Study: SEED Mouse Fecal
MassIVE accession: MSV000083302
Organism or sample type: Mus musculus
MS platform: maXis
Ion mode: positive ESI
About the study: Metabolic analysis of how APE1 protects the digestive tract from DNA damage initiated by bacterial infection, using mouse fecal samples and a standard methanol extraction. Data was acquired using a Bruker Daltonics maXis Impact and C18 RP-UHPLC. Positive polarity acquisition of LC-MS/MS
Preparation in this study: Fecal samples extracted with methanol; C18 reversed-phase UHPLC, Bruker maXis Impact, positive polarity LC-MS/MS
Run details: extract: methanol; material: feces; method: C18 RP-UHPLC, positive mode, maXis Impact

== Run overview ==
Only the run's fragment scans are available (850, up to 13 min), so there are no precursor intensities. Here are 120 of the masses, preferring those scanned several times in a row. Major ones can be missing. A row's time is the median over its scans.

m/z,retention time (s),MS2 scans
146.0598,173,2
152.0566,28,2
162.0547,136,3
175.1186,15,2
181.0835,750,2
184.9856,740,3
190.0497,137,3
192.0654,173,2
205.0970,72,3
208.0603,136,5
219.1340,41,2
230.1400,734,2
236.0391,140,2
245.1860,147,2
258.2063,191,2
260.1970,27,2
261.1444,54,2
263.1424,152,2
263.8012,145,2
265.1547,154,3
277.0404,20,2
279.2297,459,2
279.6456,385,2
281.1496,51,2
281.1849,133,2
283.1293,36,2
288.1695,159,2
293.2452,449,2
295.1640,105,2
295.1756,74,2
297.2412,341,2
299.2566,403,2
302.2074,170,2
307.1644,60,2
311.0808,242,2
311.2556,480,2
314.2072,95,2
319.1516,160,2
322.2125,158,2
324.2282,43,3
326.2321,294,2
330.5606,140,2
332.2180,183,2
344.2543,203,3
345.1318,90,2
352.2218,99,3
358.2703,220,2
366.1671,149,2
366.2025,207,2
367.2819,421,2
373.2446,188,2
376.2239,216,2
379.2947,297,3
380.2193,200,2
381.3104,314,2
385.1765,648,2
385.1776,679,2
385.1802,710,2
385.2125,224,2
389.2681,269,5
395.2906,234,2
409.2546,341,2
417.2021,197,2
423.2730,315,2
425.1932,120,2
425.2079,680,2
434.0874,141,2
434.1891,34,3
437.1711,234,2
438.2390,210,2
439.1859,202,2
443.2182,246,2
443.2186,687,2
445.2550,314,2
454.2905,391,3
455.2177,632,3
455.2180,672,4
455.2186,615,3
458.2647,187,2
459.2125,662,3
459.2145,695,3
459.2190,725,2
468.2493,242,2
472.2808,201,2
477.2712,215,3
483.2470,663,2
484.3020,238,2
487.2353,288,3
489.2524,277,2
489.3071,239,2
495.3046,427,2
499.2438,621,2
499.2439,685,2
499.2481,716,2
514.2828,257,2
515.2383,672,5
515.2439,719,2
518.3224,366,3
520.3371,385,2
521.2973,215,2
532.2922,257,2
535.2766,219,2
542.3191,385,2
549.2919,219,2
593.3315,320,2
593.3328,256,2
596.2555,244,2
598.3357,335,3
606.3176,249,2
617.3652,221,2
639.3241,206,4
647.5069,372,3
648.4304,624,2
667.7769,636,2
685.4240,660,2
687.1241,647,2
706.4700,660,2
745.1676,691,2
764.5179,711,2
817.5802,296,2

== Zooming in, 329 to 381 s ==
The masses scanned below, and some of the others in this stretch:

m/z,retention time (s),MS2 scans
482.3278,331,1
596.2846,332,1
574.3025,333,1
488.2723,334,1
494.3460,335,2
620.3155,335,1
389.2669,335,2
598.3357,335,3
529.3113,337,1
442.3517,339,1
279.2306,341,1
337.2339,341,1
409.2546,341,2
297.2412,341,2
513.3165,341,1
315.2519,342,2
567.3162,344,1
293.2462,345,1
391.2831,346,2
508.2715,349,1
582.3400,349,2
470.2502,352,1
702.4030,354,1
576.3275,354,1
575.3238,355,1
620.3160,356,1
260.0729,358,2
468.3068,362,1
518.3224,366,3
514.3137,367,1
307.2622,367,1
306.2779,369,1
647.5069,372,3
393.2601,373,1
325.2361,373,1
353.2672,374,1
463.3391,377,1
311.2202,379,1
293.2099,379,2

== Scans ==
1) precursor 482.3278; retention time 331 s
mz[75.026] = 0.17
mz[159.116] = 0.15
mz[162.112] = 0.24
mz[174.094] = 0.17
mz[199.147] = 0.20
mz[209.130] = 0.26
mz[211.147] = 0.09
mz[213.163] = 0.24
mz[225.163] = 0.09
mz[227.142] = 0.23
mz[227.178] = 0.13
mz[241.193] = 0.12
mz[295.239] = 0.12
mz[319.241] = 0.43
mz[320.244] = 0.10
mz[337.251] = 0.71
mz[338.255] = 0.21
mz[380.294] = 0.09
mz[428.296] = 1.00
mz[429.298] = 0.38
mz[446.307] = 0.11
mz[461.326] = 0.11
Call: [M+H]+ of C27H47NO4S; best candidate, uncertain: CSCCNC(=O)CCC(C)C1CCC2C3C(O)CC4CC(O)CCC4(C)C3CC(O)C12C. Estimated probability 0.52. Class: Steroids and steroid derivatives.
Ranked candidates for C27H47NO4S [M+H]+:
- CSCCNC(=O)CCC(C)C1CCC2C3C(O)CC4CC(O)CCC4(C)C3CC(O)C12C 52%
- CSCCNC(=O)CCC(C)C1CCC2C3C(O)C(O)C4CC(O)CCC4(C)C3CCC12C 9%
- not listed 39%
Fragment ions:
- 75.026: C3H7S+
- 159.116: C12H15+
- 162.112: C7H16NO3+
- 174.094: C8H16NOS+
- 199.147: C15H19+
- 209.130: C16H17+
- 211.147: C16H19+
- 213.163: C16H21+
- 225.163: C17H21+
- 227.142: C16H19O+
- 227.178: C17H23+
- 241.193: C18H25+
- 319.241: C24H31+
- 337.251: C24H33O+
- 428.296: C27H42NOS+ (3 H2O lost)
- 446.307: C27H44NO2S+ (2 H2O lost)

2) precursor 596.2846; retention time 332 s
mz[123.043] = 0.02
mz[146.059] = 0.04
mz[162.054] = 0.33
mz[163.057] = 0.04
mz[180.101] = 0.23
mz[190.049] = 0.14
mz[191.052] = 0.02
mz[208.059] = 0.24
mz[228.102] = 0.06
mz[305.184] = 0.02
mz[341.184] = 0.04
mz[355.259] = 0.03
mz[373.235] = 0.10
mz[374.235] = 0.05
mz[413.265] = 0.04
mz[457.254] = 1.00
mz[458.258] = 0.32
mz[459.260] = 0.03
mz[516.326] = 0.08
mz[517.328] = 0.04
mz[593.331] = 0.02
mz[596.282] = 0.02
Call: Ion C28H47NNaO9S+, likely [M+Na]+ of C28H47NO9S; structure open. Another ion of the same compound would help confirm this. Estimated probability 0.86.
Fragment ions:
- 162.054: C9H8NO2+
- 180.101: C10H14NO2+
- 516.326: C28H47NNaO6+ (SO3 lost)
- 596.282: C28H47NNaO9S+ precursor

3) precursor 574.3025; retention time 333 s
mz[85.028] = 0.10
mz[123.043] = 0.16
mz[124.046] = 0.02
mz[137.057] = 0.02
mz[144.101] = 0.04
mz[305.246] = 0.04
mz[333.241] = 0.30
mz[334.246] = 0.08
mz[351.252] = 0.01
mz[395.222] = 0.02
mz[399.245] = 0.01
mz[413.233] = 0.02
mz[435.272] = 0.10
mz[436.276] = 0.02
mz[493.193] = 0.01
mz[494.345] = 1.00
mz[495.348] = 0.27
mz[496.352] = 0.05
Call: Elutes with scan 2, and together they fit one molecule, C28H47NO9S, as [M+Na]+ there and [M+H]+ here. That would make the ion C28H48NO9S+.
Ranked candidates for C28H47NO9S [M+H]+:
- C[N+](C)(C)CC(CC(=O)[O-])OC(=O)CCCCCCCCCCCCCCc1cc(O)cc(OS(=O)(=O)O)c1 (in silico) 21%
- not listed 79%
Fragment ions:
- 85.028: C4H5O2+
- 123.043: C7H7O2+
- 144.101: C7H14NO2+
- 333.241: C21H33O3+
- 494.345: C28H48NO6+ (SO3 lost)

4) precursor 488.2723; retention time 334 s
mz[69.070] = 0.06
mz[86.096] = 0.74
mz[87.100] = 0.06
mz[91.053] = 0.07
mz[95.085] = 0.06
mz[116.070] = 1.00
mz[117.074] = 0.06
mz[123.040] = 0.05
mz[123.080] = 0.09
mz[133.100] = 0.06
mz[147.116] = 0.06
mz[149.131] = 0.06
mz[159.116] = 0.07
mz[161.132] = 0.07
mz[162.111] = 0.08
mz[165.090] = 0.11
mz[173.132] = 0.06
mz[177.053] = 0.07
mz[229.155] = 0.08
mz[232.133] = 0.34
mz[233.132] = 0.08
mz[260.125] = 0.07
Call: Ion C26H38N3O6+, likely [M+H]+ of C26H37N3O6; structure open. Estimated probability 0.74. Class: Carboxylic acids and derivatives.
Fragment ions:
- 69.070: C5H9+
- 86.096: C5H12N+
- 91.053: C7H7+
- 95.085: C7H11+
- 116.070: C5H10NO2+
- 123.040: C2H7N2O4+
- 123.080: C8H11O+
- 133.100: C10H13+
- 147.116: C11H15+
- 149.131: C11H17+
- 159.116: C12H15+
- 161.132: C12H17+
- 162.111: C7H16NO3+
- 165.090: C10H13O2+
- 173.132: C13H17+
- 229.155: C11H21N2O3+
- 232.133: C14H18NO2+
- 233.132: C18H17+

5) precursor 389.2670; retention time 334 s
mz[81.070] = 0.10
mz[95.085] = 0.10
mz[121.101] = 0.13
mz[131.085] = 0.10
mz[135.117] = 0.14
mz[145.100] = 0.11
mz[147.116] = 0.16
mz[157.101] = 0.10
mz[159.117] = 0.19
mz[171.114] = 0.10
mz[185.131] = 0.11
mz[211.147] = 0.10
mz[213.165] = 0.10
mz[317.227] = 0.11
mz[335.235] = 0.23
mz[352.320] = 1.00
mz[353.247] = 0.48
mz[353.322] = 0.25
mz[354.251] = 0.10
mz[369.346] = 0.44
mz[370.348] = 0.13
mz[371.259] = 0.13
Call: Composition C24H37O4+; not identified further. Estimated probability 0.99. Class: Steroids and steroid derivatives.
Fragment ions:
- 81.070: C6H9+
- 95.085: C7H11+
- 121.101: C9H13+
- 131.085: C10H11+
- 135.117: C10H15+
- 145.100: C11H13+
- 147.116: C11H15+
- 157.101: C12H13+
- 159.117: C12H15+
- 185.131: C14H17+
- 211.147: C16H19+ (C8H18O4 lost)
- 317.227: C24H29+
- 335.235: C24H31O+ (3 H2O lost)
- 353.247: C24H33O2+ (2 H2O lost)
- 371.259: C24H35O3+ (H2O lost)

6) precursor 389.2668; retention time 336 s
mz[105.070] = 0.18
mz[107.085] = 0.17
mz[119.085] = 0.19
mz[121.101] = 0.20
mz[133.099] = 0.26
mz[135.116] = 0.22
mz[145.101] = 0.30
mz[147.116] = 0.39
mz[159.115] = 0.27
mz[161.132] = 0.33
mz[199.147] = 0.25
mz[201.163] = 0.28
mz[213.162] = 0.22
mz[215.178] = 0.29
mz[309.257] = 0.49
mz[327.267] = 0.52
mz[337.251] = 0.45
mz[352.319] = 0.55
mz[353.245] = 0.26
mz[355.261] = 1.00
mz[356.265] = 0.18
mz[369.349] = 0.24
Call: Composition C24H37O4+; not identified further. Estimated probability 0.96. Class: Steroids and steroid derivatives.
Ranked candidates:
- 3,12-Diketocholanic acid, CC(CCC(=O)O)C1CCC2C3CCC4CC(=O)CCC4(C)C3CC(=O)C12C as [M+H]+ 6%
- 3-alpha-7-beta-12-keto, CC(CCC(=O)O)C1CCC2C3C(O)CC4CC(O)CCC4(C)C3CC(=O)C12C as [M+H-H2O]+ 5%
- not listed 89%
Fragment ions:
- 105.070: C8H9+
- 107.085: C8H11+
- 119.085: C9H11+
- 121.101: C9H13+
- 133.099: C10H13+
- 135.116: C10H15+
- 145.101: C11H13+
- 147.116: C11H15+
- 159.115: C12H15+
- 161.132: C12H17+
- 199.147: C15H19+ (C9H18O4 lost)
- 201.163: C15H21+ (C9H16O4 lost)
- 213.162: C16H21+ (C8H16O4 lost)
- 215.178: C16H23+ (C8H14O4 lost)
- 309.257: C23H33+ (CH4O4 lost)
- 327.267: C23H35O+ (CH2O3 lost)
- 353.245: C24H33O2+ (2 H2O lost)

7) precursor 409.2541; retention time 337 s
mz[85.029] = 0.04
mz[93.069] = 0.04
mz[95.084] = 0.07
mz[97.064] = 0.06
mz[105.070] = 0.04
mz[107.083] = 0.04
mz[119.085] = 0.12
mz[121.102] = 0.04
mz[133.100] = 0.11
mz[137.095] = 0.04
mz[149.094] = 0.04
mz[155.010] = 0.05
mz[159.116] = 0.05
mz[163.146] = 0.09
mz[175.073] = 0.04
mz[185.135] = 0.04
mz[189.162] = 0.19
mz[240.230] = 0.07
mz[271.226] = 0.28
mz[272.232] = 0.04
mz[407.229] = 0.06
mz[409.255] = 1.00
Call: Ion formula probably C23H37O6+. A better scan would help confirm this. Estimated probability 0.73.
Ranked candidates for C23H36O6 [M+H]+:
- Mevinic acid, CCC(C)C(=O)OC1CCC=C2C=CC(C)C(CCC(O)CC(O)CC(=O)O)C21 15%
- not listed 85%
Fragment ions:
- 85.029: C4H5O2+
- 93.069: C7H9+
- 95.084: C7H11+
- 97.064: C6H9O+
- 105.070: C8H9+
- 119.085: C9H11+
- 121.102: C9H13+
- 133.100: C10H13+
- 137.095: C9H13O+
- 159.116: C12H15+
- 189.162: C14H21+
- 271.226: C16H31O3+ (C7H6O3 lost)
- 409.255: C23H37O6+ precursor

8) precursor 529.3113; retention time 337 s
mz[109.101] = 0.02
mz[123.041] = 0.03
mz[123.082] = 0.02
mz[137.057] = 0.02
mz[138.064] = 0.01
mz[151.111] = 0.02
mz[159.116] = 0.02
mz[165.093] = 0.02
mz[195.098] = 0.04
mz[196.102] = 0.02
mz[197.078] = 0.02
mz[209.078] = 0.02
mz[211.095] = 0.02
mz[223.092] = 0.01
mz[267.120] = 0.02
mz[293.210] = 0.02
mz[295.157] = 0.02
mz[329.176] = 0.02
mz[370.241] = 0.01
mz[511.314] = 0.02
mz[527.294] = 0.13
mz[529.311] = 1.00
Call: Small ions: 109.101 C8H13+. Formula: undetermined. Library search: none.

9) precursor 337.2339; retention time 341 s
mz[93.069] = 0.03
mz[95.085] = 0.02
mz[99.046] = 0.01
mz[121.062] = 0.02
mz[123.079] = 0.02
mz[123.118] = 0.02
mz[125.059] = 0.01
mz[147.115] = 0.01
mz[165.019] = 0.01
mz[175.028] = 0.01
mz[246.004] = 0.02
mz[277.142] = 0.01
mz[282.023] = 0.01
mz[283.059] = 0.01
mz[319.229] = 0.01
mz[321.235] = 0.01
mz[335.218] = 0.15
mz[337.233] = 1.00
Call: Ion formula probably C20H33O4+. A better scan would help confirm this.

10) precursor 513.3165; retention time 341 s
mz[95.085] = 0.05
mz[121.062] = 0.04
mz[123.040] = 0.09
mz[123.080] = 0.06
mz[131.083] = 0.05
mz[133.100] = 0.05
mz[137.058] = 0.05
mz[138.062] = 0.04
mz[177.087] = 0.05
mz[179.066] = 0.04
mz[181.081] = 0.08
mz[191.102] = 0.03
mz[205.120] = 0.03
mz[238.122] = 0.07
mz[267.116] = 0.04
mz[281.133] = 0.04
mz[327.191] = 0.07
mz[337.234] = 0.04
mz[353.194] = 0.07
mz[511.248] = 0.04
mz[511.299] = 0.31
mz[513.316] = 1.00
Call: Small ions: 95.085 C7H11+. Ranked ion formulas (unconfirmed): C26H45N2O8+ 0.11. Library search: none.

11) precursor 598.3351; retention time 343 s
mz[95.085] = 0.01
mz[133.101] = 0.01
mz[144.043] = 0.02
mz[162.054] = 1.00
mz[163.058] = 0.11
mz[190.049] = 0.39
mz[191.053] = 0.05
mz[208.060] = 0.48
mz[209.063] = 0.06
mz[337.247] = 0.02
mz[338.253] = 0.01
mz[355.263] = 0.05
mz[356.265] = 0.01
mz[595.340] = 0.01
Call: Ranked ion formulas (unconfirmed): C27H53NO11P+ 0.21; C34H48NO8+ 0.19. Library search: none.

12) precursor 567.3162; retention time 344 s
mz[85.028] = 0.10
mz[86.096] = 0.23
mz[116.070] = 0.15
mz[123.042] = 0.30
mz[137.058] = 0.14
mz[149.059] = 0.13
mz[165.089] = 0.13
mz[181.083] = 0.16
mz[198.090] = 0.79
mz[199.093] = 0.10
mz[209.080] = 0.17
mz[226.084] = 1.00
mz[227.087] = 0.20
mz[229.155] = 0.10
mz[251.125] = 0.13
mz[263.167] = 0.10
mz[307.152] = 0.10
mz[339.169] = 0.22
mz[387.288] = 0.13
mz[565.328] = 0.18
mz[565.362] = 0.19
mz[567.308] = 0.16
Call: Small ions: 116.070 C5H10NO2+, 86.096 C5H12N+. Possible markers: 86.096 (leucine or isoleucine immonium). Formula: undetermined. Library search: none.

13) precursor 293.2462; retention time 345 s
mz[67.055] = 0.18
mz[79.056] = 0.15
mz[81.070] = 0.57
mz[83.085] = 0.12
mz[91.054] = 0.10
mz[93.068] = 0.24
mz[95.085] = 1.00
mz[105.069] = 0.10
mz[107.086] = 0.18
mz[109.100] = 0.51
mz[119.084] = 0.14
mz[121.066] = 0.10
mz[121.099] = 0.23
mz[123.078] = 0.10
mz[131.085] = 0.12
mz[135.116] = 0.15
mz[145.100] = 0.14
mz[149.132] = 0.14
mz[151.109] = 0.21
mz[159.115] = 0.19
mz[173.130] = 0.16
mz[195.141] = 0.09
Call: Ion C19H33O2+, likely [M+H]+ of C19H32O2; structure open. Estimated probability 0.90. Class: Fatty Acyls.
Fragment ions:
- 67.055: C5H7+
- 81.070: C6H9+
- 83.085: C6H11+
- 91.054: C7H7+
- 93.068: C7H9+
- 95.085: C7H11+ (C12H22O2 lost)
- 105.069: C8H9+ (C11H24O2 lost)
- 107.086: C8H11+ (C11H22O2 lost)
- 109.100: C8H13+ (C11H20O2 lost)
- 119.084: C9H11+ (C10H22O2 lost)
- 121.099: C9H13+ (C10H20O2 lost)
- 123.078: C8H11O+ (C11H22O lost)
- 131.085: C10H11+
- 135.116: C10H15+ (C9H18O2 lost)
- 145.100: C11H13+
- 149.132: C11H17+ (C8H16O2 lost)
- 159.115: C12H15+

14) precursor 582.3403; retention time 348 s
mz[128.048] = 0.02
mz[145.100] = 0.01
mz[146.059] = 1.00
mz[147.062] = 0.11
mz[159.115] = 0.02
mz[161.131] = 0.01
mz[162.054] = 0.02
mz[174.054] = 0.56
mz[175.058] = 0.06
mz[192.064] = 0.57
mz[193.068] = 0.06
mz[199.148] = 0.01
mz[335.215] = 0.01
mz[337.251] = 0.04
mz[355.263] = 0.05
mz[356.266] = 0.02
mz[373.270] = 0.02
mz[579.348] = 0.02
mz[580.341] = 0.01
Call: Ranked ion formulas (unconfirmed): C34H48NO7+ 0.32. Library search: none.

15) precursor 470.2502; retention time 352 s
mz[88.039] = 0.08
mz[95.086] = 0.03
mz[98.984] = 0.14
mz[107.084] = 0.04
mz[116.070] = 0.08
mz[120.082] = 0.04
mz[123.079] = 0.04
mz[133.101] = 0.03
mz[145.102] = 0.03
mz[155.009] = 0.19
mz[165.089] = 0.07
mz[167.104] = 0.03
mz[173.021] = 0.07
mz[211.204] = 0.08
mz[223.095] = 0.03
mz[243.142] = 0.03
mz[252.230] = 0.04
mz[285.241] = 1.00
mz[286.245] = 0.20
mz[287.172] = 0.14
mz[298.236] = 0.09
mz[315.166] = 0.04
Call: A weak lead: LPS 14:0, C20H40NO9P, [M+H]+. Estimated probability 0.69.
Fragment ions:
- 88.039: C3H6NO2+
- 98.984: H4O4P+
- 116.070: C5H10NO2+
- 155.009: C3H8O5P+
- 165.089: C10H13O2+
- 211.204: C14H27O+
- 285.241: C17H33O3+ (C3H8NO6P lost)
- 298.236: C17H32NO3+ (C3H9O6P lost)

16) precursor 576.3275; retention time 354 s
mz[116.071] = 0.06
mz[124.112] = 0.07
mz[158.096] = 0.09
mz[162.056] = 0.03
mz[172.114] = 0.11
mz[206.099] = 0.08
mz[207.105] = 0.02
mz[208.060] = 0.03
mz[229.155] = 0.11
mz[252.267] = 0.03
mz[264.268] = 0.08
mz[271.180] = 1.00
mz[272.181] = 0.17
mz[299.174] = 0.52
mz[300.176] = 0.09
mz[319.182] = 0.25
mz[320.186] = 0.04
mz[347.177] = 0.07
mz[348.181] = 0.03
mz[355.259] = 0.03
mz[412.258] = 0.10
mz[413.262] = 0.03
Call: Small ions: 158.096 C11H12N+, 124.112 C8H14N+, 116.071 C5H10NO2+. Formula: undetermined. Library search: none.

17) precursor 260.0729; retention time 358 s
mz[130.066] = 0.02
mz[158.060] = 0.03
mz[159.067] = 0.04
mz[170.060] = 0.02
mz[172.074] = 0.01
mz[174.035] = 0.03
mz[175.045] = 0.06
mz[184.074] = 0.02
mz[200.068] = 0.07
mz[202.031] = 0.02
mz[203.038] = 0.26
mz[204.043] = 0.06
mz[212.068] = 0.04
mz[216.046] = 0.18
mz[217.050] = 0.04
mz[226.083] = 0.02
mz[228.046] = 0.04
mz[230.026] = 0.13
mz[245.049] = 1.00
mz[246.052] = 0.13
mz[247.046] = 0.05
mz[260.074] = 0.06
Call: Ion C14H14NO2S+, likely [M+H]+ of C14H13NO2S; structure open. Estimated probability 0.88.
Fragment ions:
- 200.068: C12H10NO2+ (C2H4S lost)
- 212.068: C13H10NO2+ (CH4S lost)
- 216.046: C12H10NOS+ (C2H4O lost)
- 230.026: C12H8NO2S+ (C2H6 lost)
- 260.074: C14H14NO2S+ precursor

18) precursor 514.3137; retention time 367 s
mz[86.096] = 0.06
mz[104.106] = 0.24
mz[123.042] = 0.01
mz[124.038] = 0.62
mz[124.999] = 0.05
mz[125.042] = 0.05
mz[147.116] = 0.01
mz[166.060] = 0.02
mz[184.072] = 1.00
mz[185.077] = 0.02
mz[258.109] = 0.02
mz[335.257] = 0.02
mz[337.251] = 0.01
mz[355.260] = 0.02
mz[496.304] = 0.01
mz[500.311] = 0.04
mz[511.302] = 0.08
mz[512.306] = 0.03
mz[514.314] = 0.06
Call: Small ions: 104.106 C5H14NO+, 86.096 C5H12N+. Possible markers: 104.106 (choline). Ranked ion formulas (unconfirmed): C28H45NNaO6+ 0.14. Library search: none.

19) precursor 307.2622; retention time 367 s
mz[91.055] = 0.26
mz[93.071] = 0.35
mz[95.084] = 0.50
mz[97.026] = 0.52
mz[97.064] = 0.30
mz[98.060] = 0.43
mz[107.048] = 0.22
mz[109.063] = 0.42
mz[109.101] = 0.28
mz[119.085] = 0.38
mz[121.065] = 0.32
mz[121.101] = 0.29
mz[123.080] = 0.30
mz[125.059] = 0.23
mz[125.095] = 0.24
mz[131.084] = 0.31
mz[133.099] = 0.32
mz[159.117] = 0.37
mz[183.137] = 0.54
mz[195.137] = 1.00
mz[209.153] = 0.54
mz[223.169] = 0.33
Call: Likely the lipid FA 20:3 (C20H34O2, [M+H]+). Estimated probability 0.83.
Fragment ions:
- 91.055: C7H7+
- 93.071: C7H9+
- 95.084: C7H11+
- 97.064: C6H9O+
- 107.048: C7H7O+
- 109.063: C7H9O+ (C13H26O lost)
- 109.101: C8H13+ (C12H22O2 lost)
- 119.085: C9H11+ (C11H24O2 lost)
- 121.065: C8H9O+ (C12H26O lost)
- 121.101: C9H13+ (C11H22O2 lost)
- 123.080: C8H11O+ (C12H24O lost)
- 125.059: C7H9O2+ (C13H26 lost)
- 125.095: C8H13O+ (C12H22O lost)
- 131.084: C10H11+
- 133.099: C10H13+ (C10H22O2 lost)
- 159.117: C12H15+
- 183.137: C11H19O2+ (C9H16 lost)
- 195.137: C12H19O2+ (C8H16 lost)
- 209.153: C13H21O2+ (C7H14 lost)
- 223.169: C14H23O2+ (C6H12 lost)

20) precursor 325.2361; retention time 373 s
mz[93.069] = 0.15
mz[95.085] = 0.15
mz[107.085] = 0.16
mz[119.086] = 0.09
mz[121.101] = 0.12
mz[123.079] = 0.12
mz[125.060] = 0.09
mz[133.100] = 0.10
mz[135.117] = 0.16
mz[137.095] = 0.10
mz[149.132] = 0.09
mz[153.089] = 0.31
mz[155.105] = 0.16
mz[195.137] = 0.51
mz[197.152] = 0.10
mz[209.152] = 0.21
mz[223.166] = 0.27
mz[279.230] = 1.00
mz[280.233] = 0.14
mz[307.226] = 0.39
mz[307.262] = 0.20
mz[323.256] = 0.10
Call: Ion formula probably C19H33O4+. Estimated probability 0.74.
Fragment ions:
- 93.069: C7H9+
- 95.085: C7H11+
- 107.085: C8H11+
- 119.086: C9H11+
- 121.101: C9H13+
- 123.079: C8H11O+
- 125.060: C7H9O2+
- 133.100: C10H13+ (C9H20O4 lost)
- 135.117: C10H15+ (C9H18O4 lost)
- 137.095: C9H13O+ (C10H20O3 lost)
- 149.132: C11H17+ (C8H16O4 lost)
- 153.089: C9H13O2+ (C10H20O2 lost)
- 155.105: C9H15O2+ (C10H18O2 lost)
- 195.137: C12H19O2+ (C7H14O2 lost)
- 197.152: C12H21O2+ (C7H12O2 lost)
- 209.152: C13H21O2+ (C6H12O2 lost)
- 279.230: C18H31O2+ (CH2O2 lost)
- 307.226: C19H31O3+ (H2O lost)

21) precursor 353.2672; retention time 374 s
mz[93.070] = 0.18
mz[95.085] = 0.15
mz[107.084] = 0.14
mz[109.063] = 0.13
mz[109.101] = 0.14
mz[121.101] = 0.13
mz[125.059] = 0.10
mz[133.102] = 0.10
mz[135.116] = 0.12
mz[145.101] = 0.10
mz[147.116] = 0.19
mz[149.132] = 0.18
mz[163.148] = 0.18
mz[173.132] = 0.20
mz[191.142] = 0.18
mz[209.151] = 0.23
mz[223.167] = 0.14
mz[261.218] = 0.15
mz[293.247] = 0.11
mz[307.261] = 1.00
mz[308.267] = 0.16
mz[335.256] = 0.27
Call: Ion C21H37O4+, likely [M+H]+ of C21H36O4; structure open. Estimated probability 0.80.
Fragment ions:
- 93.070: C7H9+
- 95.085: C7H11+
- 107.084: C8H11+
- 109.063: C7H9O+
- 109.101: C8H13+
- 121.101: C9H13+
- 125.059: C7H9O2+
- 133.102: C10H13+
- 135.116: C10H15+
- 145.101: C11H13+
- 147.116: C11H15+
- 149.132: C11H17+
- 163.148: C12H19+ (C9H18O4 lost)
- 173.132: C13H17+
- 191.142: C13H19O+ (C8H18O3 lost)
- 209.151: C13H21O2+ (C8H16O2 lost)
- 223.167: C14H23O2+ (C7H14O2 lost)
- 261.218: C18H29O+ (C3H8O3 lost)
- 293.247: C19H33O2+ (C2H4O2 lost)
- 307.261: C20H35O2+ (CH2O2 lost)
- 335.256: C21H35O3+ (H2O lost)

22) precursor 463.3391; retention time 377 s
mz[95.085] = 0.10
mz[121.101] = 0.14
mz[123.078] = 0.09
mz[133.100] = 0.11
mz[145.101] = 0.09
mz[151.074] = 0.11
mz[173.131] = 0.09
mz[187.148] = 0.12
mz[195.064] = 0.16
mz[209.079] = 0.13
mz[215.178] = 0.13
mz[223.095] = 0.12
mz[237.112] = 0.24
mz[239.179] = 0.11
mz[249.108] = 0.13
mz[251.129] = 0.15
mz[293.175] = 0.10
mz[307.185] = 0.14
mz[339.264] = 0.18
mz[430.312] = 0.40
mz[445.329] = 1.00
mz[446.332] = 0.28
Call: Composition C28H47O5+; not identified further. Estimated probability 0.96.
Ranked candidates for C28H46O5 [M+H]+:
- CC(CCC(=O)OCC=CCO)C1CCC2C3CCC4CC(O)CCC4(C)C3CC(O)C12C 6%
- Hippuristanol, CC1CC2(OC3CC4C5CCC6CC(O)CCC6(C)C5C(O)CC4(C)C3C2(C)O)OC1(C)C 4%
- CC(CCC(=O)OCC=CCO)C1CCC2C3C(O)CC4CC(O)CCC4(C)C3CCC12C 4%
- not listed 86%
Fragment ions:
- 95.085: C7H11+
- 121.101: C9H13+
- 133.100: C10H13+
- 145.101: C11H13+
- 151.074: C9H11O2+
- 173.131: C13H17+
- 187.148: C14H19+
- 195.064: C10H11O4+
- 209.079: C11H13O4+
- 215.178: C16H23+
- 223.095: C12H15O4+
- 237.112: C13H17O4+
- 239.179: C18H23+
- 251.129: C14H19O4+
- 293.175: C17H25O4+ (C11H22O lost)
- 445.329: C28H45O4+ (H2O lost)

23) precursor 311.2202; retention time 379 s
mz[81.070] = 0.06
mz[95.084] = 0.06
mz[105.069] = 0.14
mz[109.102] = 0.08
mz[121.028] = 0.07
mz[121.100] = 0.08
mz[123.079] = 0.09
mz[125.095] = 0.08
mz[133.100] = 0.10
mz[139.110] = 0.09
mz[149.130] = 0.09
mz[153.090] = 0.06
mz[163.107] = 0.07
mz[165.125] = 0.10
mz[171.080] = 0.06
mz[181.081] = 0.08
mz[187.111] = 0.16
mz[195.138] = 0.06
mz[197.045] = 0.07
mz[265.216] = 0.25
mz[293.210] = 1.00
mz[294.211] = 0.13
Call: Composition C18H31O4+; not identified further. Estimated probability 0.95.
Fragment ions:
- 81.070: C6H9+
- 95.084: C7H11+
- 105.069: C8H9+
- 109.102: C8H13+
- 121.028: C7H5O2+
- 121.100: C9H13+ (C9H18O4 lost)
- 123.079: C8H11O+ (C10H20O3 lost)
- 125.095: C8H13O+ (C10H18O3 lost)
- 133.100: C10H13+ (C8H18O4 lost)
- 139.110: C9H15O+ (C9H16O3 lost)
- 149.130: C11H17+ (C7H14O4 lost)
- 153.090: C9H13O2+ (C9H18O2 lost)
- 171.080: C12H11O+
- 195.138: C12H19O2+ (C6H12O2 lost)
- 265.216: C17H29O2+ (CH2O2 lost)
- 293.210: C18H29O3+ (H2O lost)

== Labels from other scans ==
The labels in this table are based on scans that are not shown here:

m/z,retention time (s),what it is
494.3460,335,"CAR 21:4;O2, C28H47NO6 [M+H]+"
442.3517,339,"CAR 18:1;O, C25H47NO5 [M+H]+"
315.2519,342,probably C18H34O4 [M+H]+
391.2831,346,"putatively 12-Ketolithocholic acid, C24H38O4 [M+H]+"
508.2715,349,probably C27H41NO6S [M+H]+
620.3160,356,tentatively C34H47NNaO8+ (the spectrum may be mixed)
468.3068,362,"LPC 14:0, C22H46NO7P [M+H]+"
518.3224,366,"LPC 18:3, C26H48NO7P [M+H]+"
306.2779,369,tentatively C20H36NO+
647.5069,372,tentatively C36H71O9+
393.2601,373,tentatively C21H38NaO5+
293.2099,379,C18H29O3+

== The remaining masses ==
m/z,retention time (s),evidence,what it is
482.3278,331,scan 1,"tentatively CSCCNC(=O)CCC(C)C1CCC2C3C(O)CC4CC(O)CCC4(C)C3CC(O)C12C, C27H47NO4S [M+H]+"
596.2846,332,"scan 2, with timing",probably [M+Na]+ of the molecule that gives 574.3025 (C28H47NO9S)
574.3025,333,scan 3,probably C28H47NO9S [M+H]+
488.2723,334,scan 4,probably C26H37N3O6 [M+H]+
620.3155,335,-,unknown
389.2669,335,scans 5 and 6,C24H37O4+
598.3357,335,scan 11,unknown
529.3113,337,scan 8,unknown
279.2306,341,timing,probably [M+H-2H2O]+ of the molecule that gives 315.2519 (C18H34O4)
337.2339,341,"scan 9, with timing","tentatively C20H33O4+, though it may just be [M+Na]+ of the molecule that gives 315.2519 (C18H34O4)"
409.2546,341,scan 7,tentatively C23H37O6+
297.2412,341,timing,probably [M+H-H2O]+ of the molecule that gives 315.2519 (C18H34O4)
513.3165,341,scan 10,unknown
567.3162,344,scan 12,unknown
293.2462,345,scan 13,probably C19H32O2 [M+H]+
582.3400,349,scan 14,unknown
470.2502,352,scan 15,"tentatively LPS 14:0, C20H40NO9P [M+H]+"
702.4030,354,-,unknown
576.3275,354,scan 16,unknown
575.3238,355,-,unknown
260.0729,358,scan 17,probably C14H13NO2S [M+H]+
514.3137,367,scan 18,unknown
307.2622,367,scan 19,"likely FA 20:3, C20H34O2 [M+H]+"
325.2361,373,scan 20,tentatively C19H33O4+
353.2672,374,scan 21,probably C21H36O4 [M+H]+
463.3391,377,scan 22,C28H47O5+
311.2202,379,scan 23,C18H31O4+

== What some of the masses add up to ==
- At 333 s, 2 masses probably come from one molecule, C28H47NO9S: 574.3025 [M+H]+ and 596.2846 [M+Na]+.
- At 342 s, 3 masses probably come from one molecule, C18H34O4: 315.2519 [M+H]+, 297.2412 [M+H-H2O]+ and 279.2306 [M+H-2H2O]+.